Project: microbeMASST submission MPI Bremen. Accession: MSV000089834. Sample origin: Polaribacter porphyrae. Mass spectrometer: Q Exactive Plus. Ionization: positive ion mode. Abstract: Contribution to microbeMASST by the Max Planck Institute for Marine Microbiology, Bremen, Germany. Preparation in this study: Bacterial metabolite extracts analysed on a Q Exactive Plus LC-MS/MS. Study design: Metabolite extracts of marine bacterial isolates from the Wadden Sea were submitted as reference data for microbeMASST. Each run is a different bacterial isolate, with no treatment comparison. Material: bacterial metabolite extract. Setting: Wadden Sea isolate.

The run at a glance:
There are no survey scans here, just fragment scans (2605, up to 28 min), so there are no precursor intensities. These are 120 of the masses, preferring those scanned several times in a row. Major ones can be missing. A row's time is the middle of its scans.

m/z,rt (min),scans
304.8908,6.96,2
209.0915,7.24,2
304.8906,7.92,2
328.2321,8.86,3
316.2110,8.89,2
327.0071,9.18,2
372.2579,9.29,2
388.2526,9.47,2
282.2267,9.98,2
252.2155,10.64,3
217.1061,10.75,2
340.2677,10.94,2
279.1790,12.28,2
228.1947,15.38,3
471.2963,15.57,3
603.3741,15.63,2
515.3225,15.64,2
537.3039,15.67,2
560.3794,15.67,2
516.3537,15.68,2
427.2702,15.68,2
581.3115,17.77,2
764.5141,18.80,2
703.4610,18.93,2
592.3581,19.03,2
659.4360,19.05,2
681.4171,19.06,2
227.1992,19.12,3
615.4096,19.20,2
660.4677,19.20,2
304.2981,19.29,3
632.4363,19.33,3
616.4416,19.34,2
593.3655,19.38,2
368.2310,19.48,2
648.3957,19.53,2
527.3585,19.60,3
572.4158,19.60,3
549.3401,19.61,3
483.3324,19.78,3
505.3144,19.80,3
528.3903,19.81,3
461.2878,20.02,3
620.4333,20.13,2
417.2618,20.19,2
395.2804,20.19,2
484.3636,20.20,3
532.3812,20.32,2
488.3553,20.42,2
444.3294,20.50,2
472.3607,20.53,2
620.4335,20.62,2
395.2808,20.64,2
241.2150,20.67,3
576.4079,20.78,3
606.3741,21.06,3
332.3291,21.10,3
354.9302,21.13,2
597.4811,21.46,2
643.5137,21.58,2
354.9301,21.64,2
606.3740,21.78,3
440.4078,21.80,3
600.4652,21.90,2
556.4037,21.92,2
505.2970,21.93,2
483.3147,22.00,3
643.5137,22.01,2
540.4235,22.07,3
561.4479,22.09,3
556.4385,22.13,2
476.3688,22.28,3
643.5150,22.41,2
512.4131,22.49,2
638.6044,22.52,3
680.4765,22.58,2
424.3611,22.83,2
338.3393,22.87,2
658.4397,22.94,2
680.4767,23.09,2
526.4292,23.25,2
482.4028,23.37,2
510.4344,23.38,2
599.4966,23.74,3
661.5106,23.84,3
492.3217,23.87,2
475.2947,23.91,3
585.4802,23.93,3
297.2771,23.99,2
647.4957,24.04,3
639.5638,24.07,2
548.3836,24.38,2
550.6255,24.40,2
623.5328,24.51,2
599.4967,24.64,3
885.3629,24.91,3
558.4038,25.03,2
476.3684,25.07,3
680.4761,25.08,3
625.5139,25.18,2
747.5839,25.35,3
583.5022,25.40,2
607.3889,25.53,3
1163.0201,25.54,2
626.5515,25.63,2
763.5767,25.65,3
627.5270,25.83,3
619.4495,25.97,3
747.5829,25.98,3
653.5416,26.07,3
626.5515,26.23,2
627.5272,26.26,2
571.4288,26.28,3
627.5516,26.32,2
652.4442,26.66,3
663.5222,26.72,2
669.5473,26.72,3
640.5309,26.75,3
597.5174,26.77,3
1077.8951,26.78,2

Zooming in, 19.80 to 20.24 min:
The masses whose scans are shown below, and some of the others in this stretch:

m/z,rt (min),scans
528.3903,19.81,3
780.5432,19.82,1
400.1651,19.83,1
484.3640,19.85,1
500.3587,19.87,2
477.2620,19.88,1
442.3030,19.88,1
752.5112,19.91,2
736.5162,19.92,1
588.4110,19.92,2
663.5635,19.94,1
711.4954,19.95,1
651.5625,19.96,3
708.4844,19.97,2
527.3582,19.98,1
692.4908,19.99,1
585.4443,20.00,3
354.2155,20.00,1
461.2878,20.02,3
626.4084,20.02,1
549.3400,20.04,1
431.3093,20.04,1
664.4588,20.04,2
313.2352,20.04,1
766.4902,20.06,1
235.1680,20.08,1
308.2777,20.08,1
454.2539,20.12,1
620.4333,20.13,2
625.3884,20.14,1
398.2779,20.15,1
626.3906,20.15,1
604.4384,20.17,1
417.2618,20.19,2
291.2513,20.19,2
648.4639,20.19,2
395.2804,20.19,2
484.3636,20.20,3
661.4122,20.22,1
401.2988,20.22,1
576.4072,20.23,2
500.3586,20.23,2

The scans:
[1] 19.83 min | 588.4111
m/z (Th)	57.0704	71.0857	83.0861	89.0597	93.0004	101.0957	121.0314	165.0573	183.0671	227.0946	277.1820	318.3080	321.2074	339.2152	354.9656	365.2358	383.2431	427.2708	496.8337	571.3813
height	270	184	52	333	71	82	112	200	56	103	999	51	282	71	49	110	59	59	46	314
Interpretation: Likely formula C28H58O9S ([M+NH4]+, ion C28H62NO9S+).

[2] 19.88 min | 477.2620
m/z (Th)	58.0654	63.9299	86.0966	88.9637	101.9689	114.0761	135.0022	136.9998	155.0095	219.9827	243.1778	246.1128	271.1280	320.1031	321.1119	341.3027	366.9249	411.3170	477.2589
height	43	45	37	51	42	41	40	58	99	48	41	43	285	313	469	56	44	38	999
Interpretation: Small ions: 86.0966 C5H12N+, 58.0654 C3H8N+. No formula scored well. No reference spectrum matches.

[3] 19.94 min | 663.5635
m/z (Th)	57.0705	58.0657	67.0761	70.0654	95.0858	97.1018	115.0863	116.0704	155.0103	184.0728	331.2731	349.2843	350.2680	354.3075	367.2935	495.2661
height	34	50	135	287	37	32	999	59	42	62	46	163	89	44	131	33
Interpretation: [M+H]+ of C40H74N2O5; a weak lead is CCCCCCC=CC(CCCCCCC(=O)NC(CCCN)C(=O)O)OC(=O)CCCCCCCC=CCCCCCCCCC or something close to it.
Candidates for C40H74N2O5 [M+H]+, with the chance of each:
- CCCCCCC=CC(CCCCCCC(=O)NC(CCCN)C(=O)O)OC(=O)CCCCCCCC=CCCCCCCCCC (0.41)
- CCCC=CCC=CCCCCCCCC(=O)OC(CCCCCCCCCC)CCCCCCCC(=O)NC(CCCN)C(=O)O (0.03)
- CCCCCCC=CCC=CCCCCCCCCCC(=O)OC(CCCCCC)CCCCCCC(=O)NC(CCCN)C(=O)O (0.03)
- none of these (0.53)
Peak assignments:
- m/z 367.2935 C21H39N2O3+
- m/z 350.2680 C21H36NO3+
- m/z 349.2843 C21H37N2O2+
- m/z 331.2731 C21H35N2O+
- m/z 116.0704 C5H10NO2+
- m/z 115.0863 C5H11N2O+
- m/z 70.0654 C4H8N+
- m/z 58.0657 C3H8N+

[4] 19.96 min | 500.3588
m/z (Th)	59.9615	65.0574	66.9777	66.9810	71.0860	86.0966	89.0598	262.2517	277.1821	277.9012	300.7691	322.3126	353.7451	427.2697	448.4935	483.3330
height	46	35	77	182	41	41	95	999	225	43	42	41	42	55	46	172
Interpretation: Ion formula C24H54NO7S+; adduct and structure open. A better scan would help confirm this.
Peak assignments:
- m/z 483.3330 C24H51O7S+ loss of NH3
- m/z 262.2517 C18H32N+
- m/z 71.0860 C5H11+

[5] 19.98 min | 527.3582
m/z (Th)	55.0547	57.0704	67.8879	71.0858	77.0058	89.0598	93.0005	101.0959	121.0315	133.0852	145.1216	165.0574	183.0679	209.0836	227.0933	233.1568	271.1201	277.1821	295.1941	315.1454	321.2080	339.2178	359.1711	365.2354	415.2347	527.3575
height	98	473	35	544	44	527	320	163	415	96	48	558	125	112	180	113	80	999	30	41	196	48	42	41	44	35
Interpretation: Tentative composition C26H55O8S+. This ion alone may not settle the call.
Peak assignments:
- m/z 527.3575 precursor
- m/z 415.2347 C18H39O8S+ loss of C8H16
- m/z 365.2354 C18H37O5S+ loss of C8H18O3
- m/z 321.2080 C16H33O4S+
- m/z 277.1821 C14H29O3S+
- m/z 271.1201 C10H23O6S+
- m/z 233.1568 C12H25O2S+
- m/z 209.0836 C8H17O4S+
- m/z 183.0679 C6H15O4S+
- m/z 165.0574 C6H13O3S+
- m/z 145.1216 C8H17O2+
- m/z 133.0852 C6H13O3+
- m/z 121.0315 C4H9O2S+
- m/z 101.0959 C6H13O+
- m/z 93.0005 C2H5O2S+
- m/z 89.0598 C4H9O2+
- m/z 77.0058 C2H5OS+
- m/z 71.0858 C5H11+
- m/z 57.0704 C4H9+
- m/z 55.0547 C4H7+

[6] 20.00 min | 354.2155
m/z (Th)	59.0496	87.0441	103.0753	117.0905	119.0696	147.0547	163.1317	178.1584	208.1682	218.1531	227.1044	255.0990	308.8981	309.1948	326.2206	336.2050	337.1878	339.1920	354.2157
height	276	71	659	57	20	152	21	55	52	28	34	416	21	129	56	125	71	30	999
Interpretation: Likely formula C21H27N3O2 ([M+H]+, ion C21H28N3O2+).
Peak assignments:
- m/z 354.2157 precursor
- m/z 309.1948 C20H25N2O+ loss of CH3NO
- m/z 255.0990 C14H13N3O2+•
- m/z 218.1531 C14H20NO+ loss of C7H8N2O
- m/z 208.1682 C13H22NO+ loss of C8H6N2O
- m/z 178.1584 C12H20N+ loss of C9H8N2O2
- m/z 147.0547 C8H7N2O+
- m/z 117.0905 C6H13O2+
- m/z 103.0753 C5H11O2+
- m/z 87.0441 C4H7O2+
- m/z 59.0496 C3H7O+

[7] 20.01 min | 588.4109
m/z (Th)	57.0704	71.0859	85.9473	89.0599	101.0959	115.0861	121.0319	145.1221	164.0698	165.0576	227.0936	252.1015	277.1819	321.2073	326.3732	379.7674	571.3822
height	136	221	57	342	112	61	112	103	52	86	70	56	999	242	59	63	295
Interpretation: Likely formula C28H58O9S ([M+NH4]+, ion C28H62NO9S+).

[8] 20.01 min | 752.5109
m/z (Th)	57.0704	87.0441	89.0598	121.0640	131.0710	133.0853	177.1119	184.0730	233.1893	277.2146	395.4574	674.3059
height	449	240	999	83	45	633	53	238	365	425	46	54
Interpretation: Likely CC(C)(C)CC(C)(C)c1ccc(OCCOCCOCCOCCOCCOCCOCCOCCOCCOCCOCCOCCO)cc1 (C38H70O13, [M+NH4]+). Likely class: Benzene and substituted derivatives.
Candidates for C38H70O13 [M+NH4]+, with the chance of each:
- CC(C)(C)CC(C)(C)c1ccc(OCCOCCOCCOCCOCCOCCOCCOCCOCCOCCOCCOCCO)cc1 (0.74)
- CCCCCCCCc1ccc(OCCOCCOCCOCCOCCOCCOCCOCCOCCOCCOCCOCCO)cc1 (0.04)
- none of these (0.22)
Peak assignments:
- m/z 233.1893 C16H25O+ (*CCOc1ccc(C(C)(C)CC(C)(C)C)cc1)
- m/z 177.1119 C8H17O4+ (*CCOCCOCCOCCO)
- m/z 133.0853 C6H13O3+ (*CCOCCOCCO)
- m/z 131.0710 C6H11O3+
- m/z 121.0640 C8H9O+
- m/z 89.0598 C4H9O2+ (*CCOCCO)
- m/z 87.0441 C4H7O2+
- m/z 57.0704 C4H9+ (*C(C)(C)C)

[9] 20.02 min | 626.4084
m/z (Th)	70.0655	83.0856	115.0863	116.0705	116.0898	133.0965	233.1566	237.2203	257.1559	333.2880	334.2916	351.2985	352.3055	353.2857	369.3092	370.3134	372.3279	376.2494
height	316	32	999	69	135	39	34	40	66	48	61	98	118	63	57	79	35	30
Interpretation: Tentative composition C31H56N5O8+.
Peak assignments:
- m/z 352.3055 C19H38N5O+
- m/z 237.2203 C16H29O+
- m/z 116.0705 C5H10NO2+
- m/z 115.0863 C5H11N2O+
- m/z 70.0655 C4H8N+

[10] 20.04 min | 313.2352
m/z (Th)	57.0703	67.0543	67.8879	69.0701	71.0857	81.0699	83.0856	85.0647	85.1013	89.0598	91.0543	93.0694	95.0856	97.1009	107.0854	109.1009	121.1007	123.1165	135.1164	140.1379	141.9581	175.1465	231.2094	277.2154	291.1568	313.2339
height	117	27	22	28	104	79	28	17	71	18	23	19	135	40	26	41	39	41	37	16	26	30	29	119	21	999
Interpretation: Losses from the precursor: 2 H2O to 277.2154. Candidate ion formulas, none certain: C18H33O4+, score 0.76. Top candidate: [M+H]+ of C18H32O4. Under C18H33O4+: peaks explained: 277.2154 C18H29O2+, 231.2094 C17H27+, 135.1164 C10H15+, 123.1165 C9H15+, 121.1007 C9H13+, 109.1009 C8H13+, 107.0854 C8H11+, 97.1009 C7H13+, 95.0856 C7H11+, 93.0694 C7H9+, 91.0543 C7H7+, 85.1013 C6H13+, 85.0647 C5H9O+, 83.0856 C6H11+, 81.0699 C6H9+, 71.0857 C5H11+, 69.0701 C5H9+, 67.0543 C5H7+, 57.0703 C4H9+. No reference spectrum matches.

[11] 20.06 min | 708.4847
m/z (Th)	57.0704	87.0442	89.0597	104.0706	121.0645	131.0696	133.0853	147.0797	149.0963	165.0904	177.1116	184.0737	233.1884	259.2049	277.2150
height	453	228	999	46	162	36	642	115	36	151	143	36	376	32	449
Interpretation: Likely Octoxynol-11, CC(C)(C)CC(C)(C)c1ccc(OCCOCCOCCOCCOCCOCCOCCOCCOCCOCCOCCO)cc1 (C36H66O12, [M+NH4]+). Likely class: Benzene and substituted derivatives.
Candidates for C36H66O12 [M+NH4]+, with the chance of each:
- Octoxynol-11, CC(C)(C)CC(C)(C)c1ccc(OCCOCCOCCOCCOCCOCCOCCOCCOCCOCCOCCO)cc1 (0.76)
- CCCCCCCCc1ccc(OCCOCCOCCOCCOCCOCCOCCOCCOCCOCCOCCO)cc1 (0.03)
- none of these (0.21)
Peak assignments:
- m/z 277.2150 C18H29O2+ (*CCOCCOc1ccc(C(C)(C)CC(C)(C)C)cc1)
- m/z 177.1116 C8H17O4+ (*CCOCCOCCOCCO)
- m/z 165.0904 C10H13O2+
- m/z 147.0797 C10H11O+
- m/z 133.0853 C6H13O3+ (*CCOCCOCCO)
- m/z 121.0645 C8H9O+
- m/z 89.0597 C4H9O2+ (*CCOCCO)
- m/z 87.0442 C4H7O2+
- m/z 57.0704 C4H9+ (*C(C)(C)C)

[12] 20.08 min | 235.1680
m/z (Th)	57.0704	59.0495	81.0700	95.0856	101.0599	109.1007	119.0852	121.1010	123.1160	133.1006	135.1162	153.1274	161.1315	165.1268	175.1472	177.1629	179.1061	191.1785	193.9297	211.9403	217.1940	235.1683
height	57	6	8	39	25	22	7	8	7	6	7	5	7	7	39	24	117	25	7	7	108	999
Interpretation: Likely formula C15H22O2 ([M+H]+, ion C15H23O2+).
Peak assignments:
- m/z 235.1683 precursor
- m/z 191.1785 C14H23+ loss of CO2
- m/z 179.1061 C11H15O2+ loss of C4H8
- m/z 177.1629 C13H21+ loss of C2H2O2
- m/z 175.1472 C13H19+ loss of C2H4O2
- m/z 165.1268 C11H17O+ loss of C4H6O
- m/z 161.1315 C12H17+ loss of C3H6O2
- m/z 153.1274 C10H17O+ loss of C5H6O
- m/z 135.1162 C10H15+ loss of C5H8O2
- m/z 133.1006 C10H13+ loss of C5H10O2
- m/z 123.1160 C9H15+ loss of C6H8O2
- m/z 121.1010 C9H13+ loss of C6H10O2
- m/z 119.0852 C9H11+ loss of C6H12O2
- m/z 109.1007 C8H13+ loss of C7H10O2
- m/z 101.0599 C5H9O2+ loss of C10H14
- m/z 95.0856 C7H11+ loss of C8H12O2
- m/z 81.0700 C6H9+ loss of C9H14O2
- m/z 59.0495 C3H7O+ loss of C12H16O
- m/z 57.0704 C4H9+ loss of C11H14O2

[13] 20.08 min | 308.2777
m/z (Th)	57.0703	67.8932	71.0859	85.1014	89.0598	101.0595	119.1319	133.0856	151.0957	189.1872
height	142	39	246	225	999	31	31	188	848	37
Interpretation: Likely formula C16H34O4 ([M+NH4]+, ion C16H38NO4+). Likely class: Organooxygen compounds.
Candidates for C16H34O4 [M+NH4]+, with the chance of each:
- 2-[2-(2-decoxyethoxy)ethoxy]ethanol, CCCCCCCCCCOCCOCCOCCO (0.49)
- 2-[2-[2-(8-methylnonoxy)ethoxy]ethoxy]ethanol, CC(C)CCCCCCCOCCOCCOCCO (0.14)
- 2-[2-[2-(3-methylnonoxy)ethoxy]ethoxy]ethanol, CCCCCCC(C)CCOCCOCCOCCO (0.06)
- 2-[2-[2-(7-methylnonoxy)ethoxy]ethoxy]ethanol, CCC(C)CCCCCCOCCOCCOCCO (0.04)
- none of these (0.27)
Peak assignments:
- m/z 151.0957 C6H15O4+ loss of C10H23N
- m/z 85.1014 C6H13+
- m/z 71.0859 C5H11+
- m/z 57.0703 C4H9+

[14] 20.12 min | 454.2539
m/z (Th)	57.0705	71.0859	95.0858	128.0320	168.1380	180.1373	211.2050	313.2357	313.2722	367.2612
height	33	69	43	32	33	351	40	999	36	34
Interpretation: Likely formula C20H40NO8P ([M+H]+, ion C20H41NO8P+). Likely class: Glycerophospholipids.
Candidates for C20H40NO8P [M+H]+, with the chance of each:
- CCCCCCCCCCCCCC(=O)OCC(COP(=O)(O)OCCN)OC=O (in silico) (0.14)
- none of these (0.86)
Peak assignments:
- m/z 313.2357 C18H33O4+ loss of C2H8NO4P
- m/z 211.2050 C14H27O+
- m/z 180.1373 C11H18NO+
- m/z 95.0858 C7H11+
- m/z 71.0859 C5H11+

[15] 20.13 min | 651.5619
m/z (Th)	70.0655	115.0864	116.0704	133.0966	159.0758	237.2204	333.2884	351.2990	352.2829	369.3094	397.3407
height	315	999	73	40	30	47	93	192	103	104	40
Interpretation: Likely formula C39H74N2O5 ([M+H]+, ion C39H75N2O5+). Likely class: Carboxylic acids and derivatives.
Candidates for C39H74N2O5 [M+H]+, with the chance of each:
- CCCCCCCCC=CCCCCCCCC(=O)OC(CCCCCCCCCCCCC)CC(=O)NC(CCCN)C(=O)O (in silico) (0.09)
- CCCCCCCCC=CCCCCCCCC(=O)OC(CCCCCCCC)CCCCCCC(=O)NC(CCCN)C(=O)O (0.07)
- none of these (0.84)
Peak assignments:
- m/z 369.3094 C21H41N2O3+
- m/z 352.2829 C21H38NO3+
- m/z 351.2990 C21H39N2O2+
- m/z 333.2884 C21H37N2O+
- m/z 237.2204 C16H29O+
- m/z 133.0966 C5H13N2O2+
- m/z 116.0704 C5H10NO2+
- m/z 115.0864 C5H11N2O+
- m/z 70.0655 C4H8N+

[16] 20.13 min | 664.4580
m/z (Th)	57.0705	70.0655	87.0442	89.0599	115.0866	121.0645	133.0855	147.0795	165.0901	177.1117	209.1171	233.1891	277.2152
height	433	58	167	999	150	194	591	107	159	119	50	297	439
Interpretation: Ion formula C34H66NO11+; adduct and structure open.
Peak assignments:
- m/z 277.2152 C18H29O2+
- m/z 233.1891 C16H25O+
- m/z 209.1171 C12H17O3+
- m/z 177.1117 C8H17O4+
- m/z 165.0901 C10H13O2+
- m/z 147.0795 C10H11O+
- m/z 133.0855 C6H13O3+
- m/z 121.0645 C8H9O+
- m/z 89.0599 C4H9O2+
- m/z 87.0442 C4H7O2+
- m/z 57.0705 C4H9+

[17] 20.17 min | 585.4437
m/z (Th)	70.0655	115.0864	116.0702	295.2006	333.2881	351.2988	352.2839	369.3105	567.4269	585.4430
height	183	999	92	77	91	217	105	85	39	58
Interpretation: Likely formula C32H60N2O7 ([M+H]+, ion C32H61N2O7+). Likely class: Carboxylic acids and derivatives.
Peak assignments:
- m/z 585.4430 precursor
- m/z 369.3105 C21H41N2O3+
- m/z 352.2839 C21H38NO3+
- m/z 351.2988 C21H39N2O2+
- m/z 295.2006 C16H27N2O3+
- m/z 116.0702 C5H10NO2+
- m/z 115.0864 C5H11N2O+
- m/z 70.0655 C4H8N+

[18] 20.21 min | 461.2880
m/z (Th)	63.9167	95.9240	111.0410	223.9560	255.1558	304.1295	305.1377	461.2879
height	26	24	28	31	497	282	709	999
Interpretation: Tentative composition C22H46NaO6S+.
Peak assignments:
- m/z 461.2879 precursor
- m/z 305.1377 C12H26NaO5S+ loss of C10H20O
- m/z 255.1558 C12H24NaO4+

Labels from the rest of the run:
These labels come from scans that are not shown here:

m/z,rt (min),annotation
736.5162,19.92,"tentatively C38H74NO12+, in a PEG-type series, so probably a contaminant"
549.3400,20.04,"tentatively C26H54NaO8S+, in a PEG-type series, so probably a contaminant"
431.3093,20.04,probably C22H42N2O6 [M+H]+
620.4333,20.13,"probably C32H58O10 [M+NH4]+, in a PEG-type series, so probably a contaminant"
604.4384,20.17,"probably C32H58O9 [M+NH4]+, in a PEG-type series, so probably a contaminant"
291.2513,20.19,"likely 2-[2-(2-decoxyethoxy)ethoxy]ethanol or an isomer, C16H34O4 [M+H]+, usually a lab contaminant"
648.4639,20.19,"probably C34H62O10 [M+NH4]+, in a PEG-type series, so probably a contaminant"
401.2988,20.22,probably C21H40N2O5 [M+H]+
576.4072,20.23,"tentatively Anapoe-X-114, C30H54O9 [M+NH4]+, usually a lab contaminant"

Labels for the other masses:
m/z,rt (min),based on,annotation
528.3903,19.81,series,"likely an ethoxylated polymer, in a series with steps of C2H4O"
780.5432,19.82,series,"likely an ethoxylated polymer, in a series with steps of C2H4O"
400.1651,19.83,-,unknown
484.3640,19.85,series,"likely an ethoxylated polymer, in a series with steps of C2H4O"
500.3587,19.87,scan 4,probably C24H54NO7S+
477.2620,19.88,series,"likely an ethoxylated polymer, in a series with steps of C2H4O"
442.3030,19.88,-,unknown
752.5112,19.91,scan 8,"likely CC(C)(C)CC(C)(C)c1ccc(OCCOCCOCCOCCOCCOCCOCCOCCOCCOCCOCCOCCO)cc1, C38H70O13 [M+NH4]+, usually a lab contaminant"
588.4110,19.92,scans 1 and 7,"probably C28H58O9S [M+NH4]+, in a PEG-type series, so probably a contaminant"
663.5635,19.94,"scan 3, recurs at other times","tentatively CCCCCCC=CC(CCCCCCC(=O)NC(CCCN)C(=O)O)OC(=O)CCCCCCCC=CCCCCCCCCC or an isomer, C40H74N2O5 [M+H]+ (perhaps background, or a peak's tail)"
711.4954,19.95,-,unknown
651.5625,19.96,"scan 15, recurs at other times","probably C39H74N2O5 [M+H]+ (perhaps background, or a peak's tail)"
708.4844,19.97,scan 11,"likely Octoxynol-11, C36H66O12 [M+NH4]+, usually a lab contaminant"
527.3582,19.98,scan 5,"tentatively C26H55O8S+, in a PEG-type series, so probably a contaminant"
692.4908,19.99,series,"likely an ethoxylated polymer, in a series with steps of C2H4O"
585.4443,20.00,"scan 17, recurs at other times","probably C32H60N2O7 [M+H]+ (perhaps background, or a peak's tail)"
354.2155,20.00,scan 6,probably C21H27N3O2 [M+H]+
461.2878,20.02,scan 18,"tentatively C22H46NaO6S+, in a PEG-type series, so probably a contaminant"
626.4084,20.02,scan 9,tentatively C31H56N5O8+
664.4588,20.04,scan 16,"C34H66NO11+, in a PEG-type series, so probably a contaminant"
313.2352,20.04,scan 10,unknown
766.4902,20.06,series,"likely an ethoxylated polymer, in a series with steps of C2H4O"
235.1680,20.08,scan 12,probably C15H22O2 [M+H]+
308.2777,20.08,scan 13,probably C16H34O4 [M+NH4]+
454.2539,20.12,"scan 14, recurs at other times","probably C20H40NO8P [M+H]+ (perhaps background, or a peak's tail)"
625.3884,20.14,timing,"probably [M+Na]+ of the molecule that gives 620.4333 (C32H58O10), in a PEG-type series, so probably a contaminant"
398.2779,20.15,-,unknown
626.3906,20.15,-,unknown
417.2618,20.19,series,"likely an ethoxylated polymer, in a series with steps of C2H4O"
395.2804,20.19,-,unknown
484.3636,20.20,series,"likely an ethoxylated polymer, in a series with steps of C2H4O"
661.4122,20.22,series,"likely an ethoxylated polymer, in a series with steps of C2H4O"
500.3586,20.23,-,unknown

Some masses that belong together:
- At 20.13 min, 2 masses probably come from one molecule, C32H58O10, in a PEG-type series, so probably a contaminant: 620.4333 [M+NH4]+ and 625.3884 [M+Na]+.